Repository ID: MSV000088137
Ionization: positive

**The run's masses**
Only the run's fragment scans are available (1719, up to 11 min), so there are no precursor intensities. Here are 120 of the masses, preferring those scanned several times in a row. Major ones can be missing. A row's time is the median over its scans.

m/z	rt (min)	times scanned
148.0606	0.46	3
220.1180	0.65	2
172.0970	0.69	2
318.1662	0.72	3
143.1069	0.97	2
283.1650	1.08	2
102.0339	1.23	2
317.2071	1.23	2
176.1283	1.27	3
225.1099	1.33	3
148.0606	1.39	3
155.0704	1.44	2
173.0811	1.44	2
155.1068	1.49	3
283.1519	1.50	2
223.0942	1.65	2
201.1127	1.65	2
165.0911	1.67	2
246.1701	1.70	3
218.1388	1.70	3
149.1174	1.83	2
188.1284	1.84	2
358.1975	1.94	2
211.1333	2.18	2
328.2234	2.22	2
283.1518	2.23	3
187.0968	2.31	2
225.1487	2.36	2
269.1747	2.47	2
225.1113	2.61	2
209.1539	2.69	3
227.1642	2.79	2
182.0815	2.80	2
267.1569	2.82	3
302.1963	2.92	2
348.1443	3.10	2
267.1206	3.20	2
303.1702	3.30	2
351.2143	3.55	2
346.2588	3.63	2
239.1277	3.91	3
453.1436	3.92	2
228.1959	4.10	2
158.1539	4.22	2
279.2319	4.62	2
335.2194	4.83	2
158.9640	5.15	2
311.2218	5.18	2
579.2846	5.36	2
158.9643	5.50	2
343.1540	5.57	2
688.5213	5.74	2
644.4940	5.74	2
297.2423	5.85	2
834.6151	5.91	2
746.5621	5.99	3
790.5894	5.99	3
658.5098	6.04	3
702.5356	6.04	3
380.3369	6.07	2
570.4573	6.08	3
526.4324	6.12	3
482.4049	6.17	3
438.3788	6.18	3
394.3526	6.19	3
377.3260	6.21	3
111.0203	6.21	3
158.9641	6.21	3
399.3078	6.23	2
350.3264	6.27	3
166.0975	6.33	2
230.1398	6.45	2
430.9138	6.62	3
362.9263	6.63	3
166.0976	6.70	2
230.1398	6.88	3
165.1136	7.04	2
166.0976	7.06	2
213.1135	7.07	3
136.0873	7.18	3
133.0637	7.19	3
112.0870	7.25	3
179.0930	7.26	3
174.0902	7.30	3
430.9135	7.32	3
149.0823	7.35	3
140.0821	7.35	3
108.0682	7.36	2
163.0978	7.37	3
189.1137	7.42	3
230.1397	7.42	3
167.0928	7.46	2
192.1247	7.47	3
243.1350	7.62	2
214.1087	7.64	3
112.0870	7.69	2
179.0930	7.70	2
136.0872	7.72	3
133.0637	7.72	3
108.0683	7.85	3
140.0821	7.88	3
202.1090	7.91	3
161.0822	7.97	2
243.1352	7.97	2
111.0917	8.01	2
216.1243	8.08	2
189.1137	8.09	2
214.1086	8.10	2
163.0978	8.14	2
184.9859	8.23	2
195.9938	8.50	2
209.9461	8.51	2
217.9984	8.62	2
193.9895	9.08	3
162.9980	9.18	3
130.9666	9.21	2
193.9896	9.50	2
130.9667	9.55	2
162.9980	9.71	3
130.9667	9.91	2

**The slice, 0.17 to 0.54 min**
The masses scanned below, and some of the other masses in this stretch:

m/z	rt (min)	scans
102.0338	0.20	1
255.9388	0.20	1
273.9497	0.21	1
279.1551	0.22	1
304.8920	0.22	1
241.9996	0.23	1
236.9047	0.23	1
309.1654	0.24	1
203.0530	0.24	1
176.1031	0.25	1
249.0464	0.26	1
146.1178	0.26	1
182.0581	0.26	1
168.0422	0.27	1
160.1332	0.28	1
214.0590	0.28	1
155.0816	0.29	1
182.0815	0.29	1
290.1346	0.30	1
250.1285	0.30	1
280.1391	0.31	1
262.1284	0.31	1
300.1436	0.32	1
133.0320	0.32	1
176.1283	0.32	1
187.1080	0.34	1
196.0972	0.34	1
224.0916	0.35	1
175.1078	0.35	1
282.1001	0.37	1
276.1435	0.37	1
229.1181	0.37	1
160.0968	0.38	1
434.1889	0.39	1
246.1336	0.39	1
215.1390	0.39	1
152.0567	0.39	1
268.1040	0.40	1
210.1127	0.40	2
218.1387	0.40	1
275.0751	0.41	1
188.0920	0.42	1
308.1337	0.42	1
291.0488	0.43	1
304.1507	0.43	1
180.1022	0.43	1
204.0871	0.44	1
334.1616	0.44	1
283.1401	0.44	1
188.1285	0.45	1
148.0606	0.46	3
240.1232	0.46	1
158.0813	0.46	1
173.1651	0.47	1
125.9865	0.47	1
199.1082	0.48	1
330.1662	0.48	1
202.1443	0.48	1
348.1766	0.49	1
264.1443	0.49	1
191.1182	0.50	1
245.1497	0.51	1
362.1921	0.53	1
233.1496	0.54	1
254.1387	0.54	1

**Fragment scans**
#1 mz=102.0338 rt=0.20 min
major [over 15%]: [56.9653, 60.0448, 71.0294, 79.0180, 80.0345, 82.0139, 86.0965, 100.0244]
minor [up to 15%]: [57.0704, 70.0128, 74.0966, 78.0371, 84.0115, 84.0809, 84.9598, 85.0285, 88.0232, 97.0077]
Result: No confident match or formula.

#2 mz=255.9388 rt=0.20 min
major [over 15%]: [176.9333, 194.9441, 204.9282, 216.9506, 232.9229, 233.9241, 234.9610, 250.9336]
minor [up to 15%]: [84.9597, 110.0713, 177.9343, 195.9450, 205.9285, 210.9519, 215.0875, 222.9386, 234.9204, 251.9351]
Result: Reads as inorganic or metal-containing ion. (p = 0.80)

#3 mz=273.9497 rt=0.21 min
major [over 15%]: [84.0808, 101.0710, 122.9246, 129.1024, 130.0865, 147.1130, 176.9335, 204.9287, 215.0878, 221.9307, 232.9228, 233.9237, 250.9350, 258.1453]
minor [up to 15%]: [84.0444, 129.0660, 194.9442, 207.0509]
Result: Reads as inorganic or metal-containing ion. (p = 0.80)

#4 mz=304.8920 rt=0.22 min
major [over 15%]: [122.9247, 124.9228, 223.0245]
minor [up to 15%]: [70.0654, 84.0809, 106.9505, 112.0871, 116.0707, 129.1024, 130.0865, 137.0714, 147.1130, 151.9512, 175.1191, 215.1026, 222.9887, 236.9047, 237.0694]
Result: Reads as inorganic or metal-containing ion. (p = 0.80)

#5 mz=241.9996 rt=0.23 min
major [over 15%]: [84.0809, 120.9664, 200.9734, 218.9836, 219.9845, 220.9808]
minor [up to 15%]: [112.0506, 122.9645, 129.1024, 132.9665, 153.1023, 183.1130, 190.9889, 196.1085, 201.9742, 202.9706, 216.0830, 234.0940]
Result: Reads as inorganic or metal-containing ion. (p = 0.80)

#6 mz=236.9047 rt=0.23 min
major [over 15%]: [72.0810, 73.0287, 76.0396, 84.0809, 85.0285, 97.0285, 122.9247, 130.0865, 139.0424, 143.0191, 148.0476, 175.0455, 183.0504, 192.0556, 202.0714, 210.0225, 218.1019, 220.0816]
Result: Not annotated.

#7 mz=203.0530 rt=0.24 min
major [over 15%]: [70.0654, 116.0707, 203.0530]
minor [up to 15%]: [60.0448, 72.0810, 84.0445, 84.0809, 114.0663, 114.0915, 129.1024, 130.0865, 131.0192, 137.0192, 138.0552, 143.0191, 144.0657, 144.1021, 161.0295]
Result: Fragments with one fitting formula: 138.0552 C7H8NO2+, 84.0445 C4H6NO+, 60.0448 C2H6NO+. Possible markers: 84.0445 (glutamate or glutamine fragment).

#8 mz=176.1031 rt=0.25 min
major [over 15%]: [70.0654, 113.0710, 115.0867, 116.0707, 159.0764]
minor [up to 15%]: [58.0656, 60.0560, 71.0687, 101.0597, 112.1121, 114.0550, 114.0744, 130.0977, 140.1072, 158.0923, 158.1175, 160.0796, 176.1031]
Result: The precursor loses H3N (ammonia) to 159.0764. C6H13N3O3, seen as [M+H]+. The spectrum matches Citrulline, NC(=O)NCCCC(N)C(=O)O (MSI level 2).

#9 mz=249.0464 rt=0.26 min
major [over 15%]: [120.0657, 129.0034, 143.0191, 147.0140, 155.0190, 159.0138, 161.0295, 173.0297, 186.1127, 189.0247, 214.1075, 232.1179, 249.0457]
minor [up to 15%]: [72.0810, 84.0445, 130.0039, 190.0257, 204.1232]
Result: Precursor loses C2H4O2 to 189.0247. Fragments with one fitting formula: 84.0445 C4H6NO+.

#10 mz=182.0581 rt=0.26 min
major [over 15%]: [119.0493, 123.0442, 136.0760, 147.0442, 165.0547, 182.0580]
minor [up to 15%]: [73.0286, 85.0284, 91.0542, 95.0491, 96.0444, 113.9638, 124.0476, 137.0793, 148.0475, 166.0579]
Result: Fragments with one fitting formula: 123.0442 C7H7O2+, 91.0542 C7H7+.

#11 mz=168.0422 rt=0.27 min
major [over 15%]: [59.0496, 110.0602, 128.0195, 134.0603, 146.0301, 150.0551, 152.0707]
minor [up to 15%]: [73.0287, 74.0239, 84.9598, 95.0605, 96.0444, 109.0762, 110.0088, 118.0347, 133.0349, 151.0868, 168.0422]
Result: Tentative composition C6H11KNO2+. This ion alone may not settle the call.

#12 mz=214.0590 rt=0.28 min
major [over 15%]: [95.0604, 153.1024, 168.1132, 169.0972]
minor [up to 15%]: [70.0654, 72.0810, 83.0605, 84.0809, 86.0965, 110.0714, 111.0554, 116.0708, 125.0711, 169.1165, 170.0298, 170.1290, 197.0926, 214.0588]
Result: Appears at about the same time as scan 8, and together they fit one molecule, C6H13N3O3, as [M+H]+ there and [M+K]+ here. The ion is then C6H13KN3O3+.

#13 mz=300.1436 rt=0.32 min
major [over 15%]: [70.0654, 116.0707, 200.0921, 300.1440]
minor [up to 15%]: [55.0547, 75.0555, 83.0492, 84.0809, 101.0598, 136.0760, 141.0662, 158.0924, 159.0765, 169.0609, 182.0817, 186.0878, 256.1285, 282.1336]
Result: Precursor loses H2O to 282.1336. Candidate ion formulas, none certain: C14H22NO6+, score 0.78. Top candidate: [M+H]+ of C14H21NO6. If C14H22NO6+: fragments: 200.0921 C9H14NO4+, 116.0707 C5H10NO2+.

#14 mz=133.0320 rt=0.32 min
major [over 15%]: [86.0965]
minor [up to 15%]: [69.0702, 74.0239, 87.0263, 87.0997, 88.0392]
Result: Fragments with one fitting formula: 69.0702 C5H9+.

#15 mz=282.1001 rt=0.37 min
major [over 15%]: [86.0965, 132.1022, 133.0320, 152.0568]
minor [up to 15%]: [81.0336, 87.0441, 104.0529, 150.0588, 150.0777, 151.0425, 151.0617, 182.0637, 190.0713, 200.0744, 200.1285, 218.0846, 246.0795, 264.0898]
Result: Precursor loses 2 H2O to 246.0795. Tentative composition C10H20NO6S+. A better scan would help confirm this.

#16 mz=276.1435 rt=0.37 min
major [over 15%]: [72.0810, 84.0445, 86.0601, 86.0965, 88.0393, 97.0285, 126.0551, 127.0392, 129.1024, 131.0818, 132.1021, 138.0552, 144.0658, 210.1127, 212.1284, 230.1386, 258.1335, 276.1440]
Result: Precursor loses H2O to 258.1335, CH2O2 to 230.1386, CH2O2 + H2O to 212.1284. Composition C12H22NO6+; not identified further. A better scan would help confirm this. (p = 0.92)

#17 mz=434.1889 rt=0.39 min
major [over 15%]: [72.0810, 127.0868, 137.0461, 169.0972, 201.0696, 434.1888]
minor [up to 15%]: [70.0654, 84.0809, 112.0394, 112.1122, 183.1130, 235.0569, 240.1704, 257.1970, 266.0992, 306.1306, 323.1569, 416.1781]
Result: Precursor loses H2O to 416.1781. Assigned product ions: 416.1781 C17H30N5O3S2+, 323.1569 C12H27N4O2S2+, 169.0972 C8H13N2O2+, 127.0868 C6H11N2O+, 72.0810 C4H10N+, 70.0654 C4H8N+. Likely formula C17H31N5O4S2 ([M+H]+, ion C17H32N5O4S2+). (p = 0.87)

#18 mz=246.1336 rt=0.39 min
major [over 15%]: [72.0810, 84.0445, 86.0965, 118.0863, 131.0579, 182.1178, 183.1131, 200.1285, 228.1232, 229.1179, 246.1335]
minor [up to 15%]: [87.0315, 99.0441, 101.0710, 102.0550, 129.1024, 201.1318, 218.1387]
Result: Precursor loses H2O to 228.1232, CO to 218.1387, CH2O2 to 200.1285, CH2O2 + H2O to 182.1178. Peaks explained: 200.1285 C10H18NO3+, 72.0810 C4H10N+. Composition C11H20NO5+; not identified further. (p = 0.95) Likely class: Carboxylic acids and derivatives.

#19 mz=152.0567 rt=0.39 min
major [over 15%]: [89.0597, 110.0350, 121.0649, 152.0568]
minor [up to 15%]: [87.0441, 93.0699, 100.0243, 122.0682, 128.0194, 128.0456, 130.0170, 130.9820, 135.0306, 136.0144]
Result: Assigned ions: 135.0306 C5H3N4O+, 110.0350 C4H4N3O+. Composition C5H6N5O+; not identified further.

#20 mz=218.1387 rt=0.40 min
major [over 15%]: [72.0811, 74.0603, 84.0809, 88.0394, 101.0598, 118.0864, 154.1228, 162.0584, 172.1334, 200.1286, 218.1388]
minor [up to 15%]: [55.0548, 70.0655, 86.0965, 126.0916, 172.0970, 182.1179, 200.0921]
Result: Precursor loses H2O to 200.1286, CH2O2 to 172.1334, CH2O2 + H2O to 154.1228, C6H10O4 to 72.0811. Composition C10H20NO4+; not identified further. (p = 0.98) Likely class: Carboxylic acids and derivatives. A better scan would help confirm this.

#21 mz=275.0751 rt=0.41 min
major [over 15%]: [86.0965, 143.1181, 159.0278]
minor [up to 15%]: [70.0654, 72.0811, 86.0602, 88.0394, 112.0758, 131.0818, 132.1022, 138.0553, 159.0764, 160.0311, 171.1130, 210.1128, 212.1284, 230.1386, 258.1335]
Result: Assigned ions: 159.0278 C5H4N4NaO+, 72.0811 C4H10N+. Likely Deoxyinosine, O=c1[nH]cnc2c1ncn2C1CC(O)C(CO)O1 (C10H12N4O4, [M+Na]+). (p = 0.73).
Structure candidates for C10H12N4O4 [M+Na]+, most likely first: 0.73 Deoxyinosine, O=c1[nH]cnc2c1ncn2C1CC(O)C(CO)O1; 0.27 not listed

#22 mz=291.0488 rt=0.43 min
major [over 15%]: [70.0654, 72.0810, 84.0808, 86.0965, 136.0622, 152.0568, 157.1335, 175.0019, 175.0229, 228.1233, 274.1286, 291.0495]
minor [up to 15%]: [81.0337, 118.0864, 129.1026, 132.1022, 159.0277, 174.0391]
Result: Appears at about the same time as scan 21, and together they fit one molecule, C10H12N4O4, as [M+Na]+ there and [M+K]+ here. Tentatively Deoxyinosine, O=c1[nH]cnc2c1ncn2C1CC(O)C(CO)O1 or a related isomer (C10H12N4O4, [M+K]+). This ion alone may not settle the call. (p = 0.56)

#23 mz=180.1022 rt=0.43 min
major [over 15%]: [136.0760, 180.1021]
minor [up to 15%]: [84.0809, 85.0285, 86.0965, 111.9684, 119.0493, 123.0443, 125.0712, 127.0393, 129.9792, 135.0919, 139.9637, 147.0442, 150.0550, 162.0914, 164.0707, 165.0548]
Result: Precursor loses H2O to 162.0914. Assigned product ions: 136.0760 C8H10NO+, 123.0443 C7H7O2+, 119.0493 C8H7O+. Likely formula C10H13NO2 ([M+H]+, ion C10H14NO2+). (p = 0.73).
Structure candidates for C10H13NO2 [M+H]+, most likely first: 0.06 fusaric acid, CCCCc1ccc(C(=O)O)nc1; 0.05 CC(O)=C1CC(=O)C2=C1CCCN2; 0.89 not listed

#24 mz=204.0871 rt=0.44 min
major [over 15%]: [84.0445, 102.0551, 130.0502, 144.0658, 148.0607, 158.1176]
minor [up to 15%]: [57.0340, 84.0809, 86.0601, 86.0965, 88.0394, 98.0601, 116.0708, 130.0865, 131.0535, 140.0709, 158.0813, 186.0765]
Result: Precursor loses C2H4O2 to 144.0658. Assigned product ions: 148.0607 C5H10NO4+, 130.0502 C5H8NO3+, 84.0445 C4H6NO+. Tentatively 2-(propanoylamino)pentanedioic acid, CCC(=O)NC(CCC(=O)O)C(=O)O or a related isomer (C8H13NO5, [M+H]+). (p = 0.59).
Structure candidates for C8H13NO5 [M+H]+, most likely first: 0.42 2-(propanoylamino)pentanedioic acid, CCC(=O)NC(CCC(=O)O)C(=O)O; 0.58 not listed

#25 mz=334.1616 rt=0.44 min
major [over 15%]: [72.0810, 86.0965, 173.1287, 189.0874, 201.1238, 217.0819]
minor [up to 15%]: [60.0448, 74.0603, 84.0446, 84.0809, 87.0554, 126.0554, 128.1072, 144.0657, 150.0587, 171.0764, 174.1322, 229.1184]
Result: Fragments: 201.1238 C9H17N2O3+, 189.0874 C7H13N2O4+, 173.1287 C8H17N2O2+, 86.0965 C5H12N+. Likely formula C13H23N3O7 ([M+H]+, ion C13H24N3O7+). (p = 0.96).
Structure candidates for C13H23N3O7 [M+H]+, most likely first: 0.11 Ser-Leu-Asp, CC(C)CC(NC(=O)C(N)CO)C(=O)NC(CC(=O)O)C(=O)O; 0.03 Ser-Ile-Asp, CCC(C)C(NC(=O)C(N)CO)C(=O)NC(CC(=O)O)C(=O)O; 0.86 not listed

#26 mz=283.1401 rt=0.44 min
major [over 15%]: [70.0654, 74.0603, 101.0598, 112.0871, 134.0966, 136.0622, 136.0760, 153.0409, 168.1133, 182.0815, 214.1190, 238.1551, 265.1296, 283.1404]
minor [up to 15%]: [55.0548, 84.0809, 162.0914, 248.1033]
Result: Peaks explained: 153.0409 C5H5N4O2+, 70.0654 C4H8N+. Tentative composition C12H19N4O4+. (p = 0.81)

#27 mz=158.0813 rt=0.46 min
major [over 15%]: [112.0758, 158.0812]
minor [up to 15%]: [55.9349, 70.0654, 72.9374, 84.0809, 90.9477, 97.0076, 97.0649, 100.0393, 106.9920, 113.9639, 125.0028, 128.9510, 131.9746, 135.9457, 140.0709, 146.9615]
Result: Precursor loses H2O to 140.0709, CH2O2 to 112.0758. Fragment formulas: 140.0709 C7H10NO2+, 112.0758 C6H10NO+. Likely formula C7H11NO3 ([M+H]+, ion C7H12NO3+).

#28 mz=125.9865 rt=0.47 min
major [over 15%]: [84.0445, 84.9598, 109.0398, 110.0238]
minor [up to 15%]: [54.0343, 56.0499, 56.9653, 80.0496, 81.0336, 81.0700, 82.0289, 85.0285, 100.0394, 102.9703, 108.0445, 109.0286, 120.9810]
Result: No annotation.

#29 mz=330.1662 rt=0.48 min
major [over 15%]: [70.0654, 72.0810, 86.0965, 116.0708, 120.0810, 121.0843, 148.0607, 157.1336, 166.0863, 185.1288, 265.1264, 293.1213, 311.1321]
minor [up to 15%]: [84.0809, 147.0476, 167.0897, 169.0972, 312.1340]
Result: Tentatively Asp-Val-Pro, CC(C)C(NC(=O)C(N)CC(=O)O)C(=O)N1CCCC1C(=O)O or a related isomer (C14H23N3O6, [M+H]+). A better scan would help confirm this. (p = 0.62)

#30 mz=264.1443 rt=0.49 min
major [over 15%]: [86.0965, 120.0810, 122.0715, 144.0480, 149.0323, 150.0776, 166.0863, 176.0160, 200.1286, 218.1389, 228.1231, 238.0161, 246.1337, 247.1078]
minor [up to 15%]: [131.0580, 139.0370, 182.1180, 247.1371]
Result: Precursor loses H2O to 246.1337, 2 H2O to 228.1231, CH2O2 to 218.1389, CH2O2 + H2O to 200.1286. Fragment formulas: 246.1337 C11H20NO5+, 200.1286 C10H18NO3+. Tentative composition C11H22NO6+. (p = 0.80)

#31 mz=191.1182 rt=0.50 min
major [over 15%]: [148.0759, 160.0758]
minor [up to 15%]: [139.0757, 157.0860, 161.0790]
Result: Precursor loses CH5N to 160.0758. Fragments: 160.0758 C10H10NO+, 148.0759 C9H10NO+. Likely N-Methylserotonin, CNCCc1c[nH]c2ccc(O)cc12 (C11H14N2O, [M+H]+). (p = 0.78). Likely class: Indoles and derivatives.
Structure candidates for C11H14N2O [M+H]+, most likely first: 0.78 N-Methylserotonin, CNCCc1c[nH]c2ccc(O)cc12; 0.22 not listed

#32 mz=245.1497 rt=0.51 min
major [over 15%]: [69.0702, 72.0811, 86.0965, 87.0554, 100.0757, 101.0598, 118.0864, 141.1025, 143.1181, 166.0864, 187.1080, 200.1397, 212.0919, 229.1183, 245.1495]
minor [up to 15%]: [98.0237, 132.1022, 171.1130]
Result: Fragments: 166.0864 C9H12NO2+, 143.1181 C7H15N2O+, 141.1025 C7H13N2O+, 86.0965 C5H12N+. Likely formula C11H20N2O4 ([M+H]+, ion C11H21N2O4+). (p = 0.84).
Structure candidates for C11H20N2O4 [M+H]+, most likely first: 0.04 CCC(C)C(NC(=O)C(N)CC(C)=O)C(=O)O (in silico); 0.03 2-[[2-(butanoylamino)acetyl]amino]-3-methylbutanoic acid, CCCC(=O)NCC(=O)NC(C(=O)O)C(C)C; 0.03 CC(C)C(=O)NCC(=O)NC(C(=O)O)C(C)C (in silico); 0.90 not listed

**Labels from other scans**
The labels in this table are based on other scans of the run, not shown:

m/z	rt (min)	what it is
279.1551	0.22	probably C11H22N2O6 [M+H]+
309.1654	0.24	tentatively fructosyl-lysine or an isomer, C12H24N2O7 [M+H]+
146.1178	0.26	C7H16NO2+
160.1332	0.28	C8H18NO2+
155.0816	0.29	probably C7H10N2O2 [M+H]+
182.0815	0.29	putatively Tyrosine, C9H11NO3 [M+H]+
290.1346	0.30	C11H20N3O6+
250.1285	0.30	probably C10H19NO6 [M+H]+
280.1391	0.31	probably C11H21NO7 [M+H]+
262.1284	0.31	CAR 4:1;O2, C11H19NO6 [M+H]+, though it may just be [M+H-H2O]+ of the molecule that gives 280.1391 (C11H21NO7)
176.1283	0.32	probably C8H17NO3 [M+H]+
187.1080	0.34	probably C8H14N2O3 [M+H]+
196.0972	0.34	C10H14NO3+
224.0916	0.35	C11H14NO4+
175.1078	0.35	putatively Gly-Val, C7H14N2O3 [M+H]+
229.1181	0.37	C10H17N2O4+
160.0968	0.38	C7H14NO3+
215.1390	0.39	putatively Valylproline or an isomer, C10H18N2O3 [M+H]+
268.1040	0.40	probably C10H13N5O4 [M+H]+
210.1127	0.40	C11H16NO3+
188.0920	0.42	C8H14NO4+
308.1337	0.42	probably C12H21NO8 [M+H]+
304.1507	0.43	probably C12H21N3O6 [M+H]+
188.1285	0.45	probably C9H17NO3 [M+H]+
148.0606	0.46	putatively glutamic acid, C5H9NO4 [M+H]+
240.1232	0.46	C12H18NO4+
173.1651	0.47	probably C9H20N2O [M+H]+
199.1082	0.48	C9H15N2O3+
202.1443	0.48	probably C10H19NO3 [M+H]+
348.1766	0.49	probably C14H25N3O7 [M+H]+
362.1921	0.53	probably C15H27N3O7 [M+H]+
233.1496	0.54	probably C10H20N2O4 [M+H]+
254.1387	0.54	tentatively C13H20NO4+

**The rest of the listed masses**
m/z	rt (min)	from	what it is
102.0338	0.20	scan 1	not assigned
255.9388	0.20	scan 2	probably an inorganic or metal-containing ion
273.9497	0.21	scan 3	probably an inorganic or metal-containing ion
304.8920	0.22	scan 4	probably an inorganic or metal-containing ion
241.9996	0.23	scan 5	probably an inorganic or metal-containing ion
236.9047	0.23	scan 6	not assigned
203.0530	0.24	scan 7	not assigned
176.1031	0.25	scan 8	putatively Citrulline, C6H13N3O3 [M+H]+
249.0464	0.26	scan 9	not assigned
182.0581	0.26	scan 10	not assigned
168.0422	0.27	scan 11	tentatively C6H11KNO2+
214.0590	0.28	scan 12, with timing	probably [M+K]+ of the molecule that gives 176.1031 (putatively Citrulline)
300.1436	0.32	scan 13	not assigned
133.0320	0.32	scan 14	not assigned
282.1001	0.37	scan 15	tentatively C10H20NO6S+
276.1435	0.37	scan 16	probably C12H22NO6+
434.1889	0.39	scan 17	probably C17H31N5O4S2 [M+H]+
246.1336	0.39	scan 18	C11H20NO5+
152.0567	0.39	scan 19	probably C5H6N5O+
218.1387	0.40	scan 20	probably C10H20NO4+
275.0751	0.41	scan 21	likely Deoxyinosine, C10H12N4O4 [M+Na]+
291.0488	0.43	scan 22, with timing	probably [M+K]+ of the molecule that gives 275.0751 (likely Deoxyinosine)
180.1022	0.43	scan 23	probably C10H13NO2 [M+H]+
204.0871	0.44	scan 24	tentatively 2-(propanoylamino)pentanedioic acid or an isomer, C8H13NO5 [M+H]+
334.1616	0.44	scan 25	probably C13H23N3O7 [M+H]+
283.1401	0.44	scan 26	tentatively C12H19N4O4+
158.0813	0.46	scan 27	probably C7H11NO3 [M+H]+
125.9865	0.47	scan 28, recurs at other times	not assigned (perhaps background, or a peak's tail)
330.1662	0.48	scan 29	tentatively Asp-Val-Pro or an isomer, C14H23N3O6 [M+H]+
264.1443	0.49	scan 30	tentatively C11H22NO6+
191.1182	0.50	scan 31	likely N-Methylserotonin, C11H14N2O [M+H]+
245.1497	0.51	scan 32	probably C11H20N2O4 [M+H]+

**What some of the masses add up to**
- At 0.25 min, 2 masses probably come from one molecule, putatively Citrulline (C6H13N3O3): 176.1031 [M+H]+ and 214.0590 [M+K]+.
- At 0.41 min, 2 masses probably come from one molecule, likely Deoxyinosine (C10H12N4O4): 275.0751 [M+Na]+ and 291.0488 [M+K]+.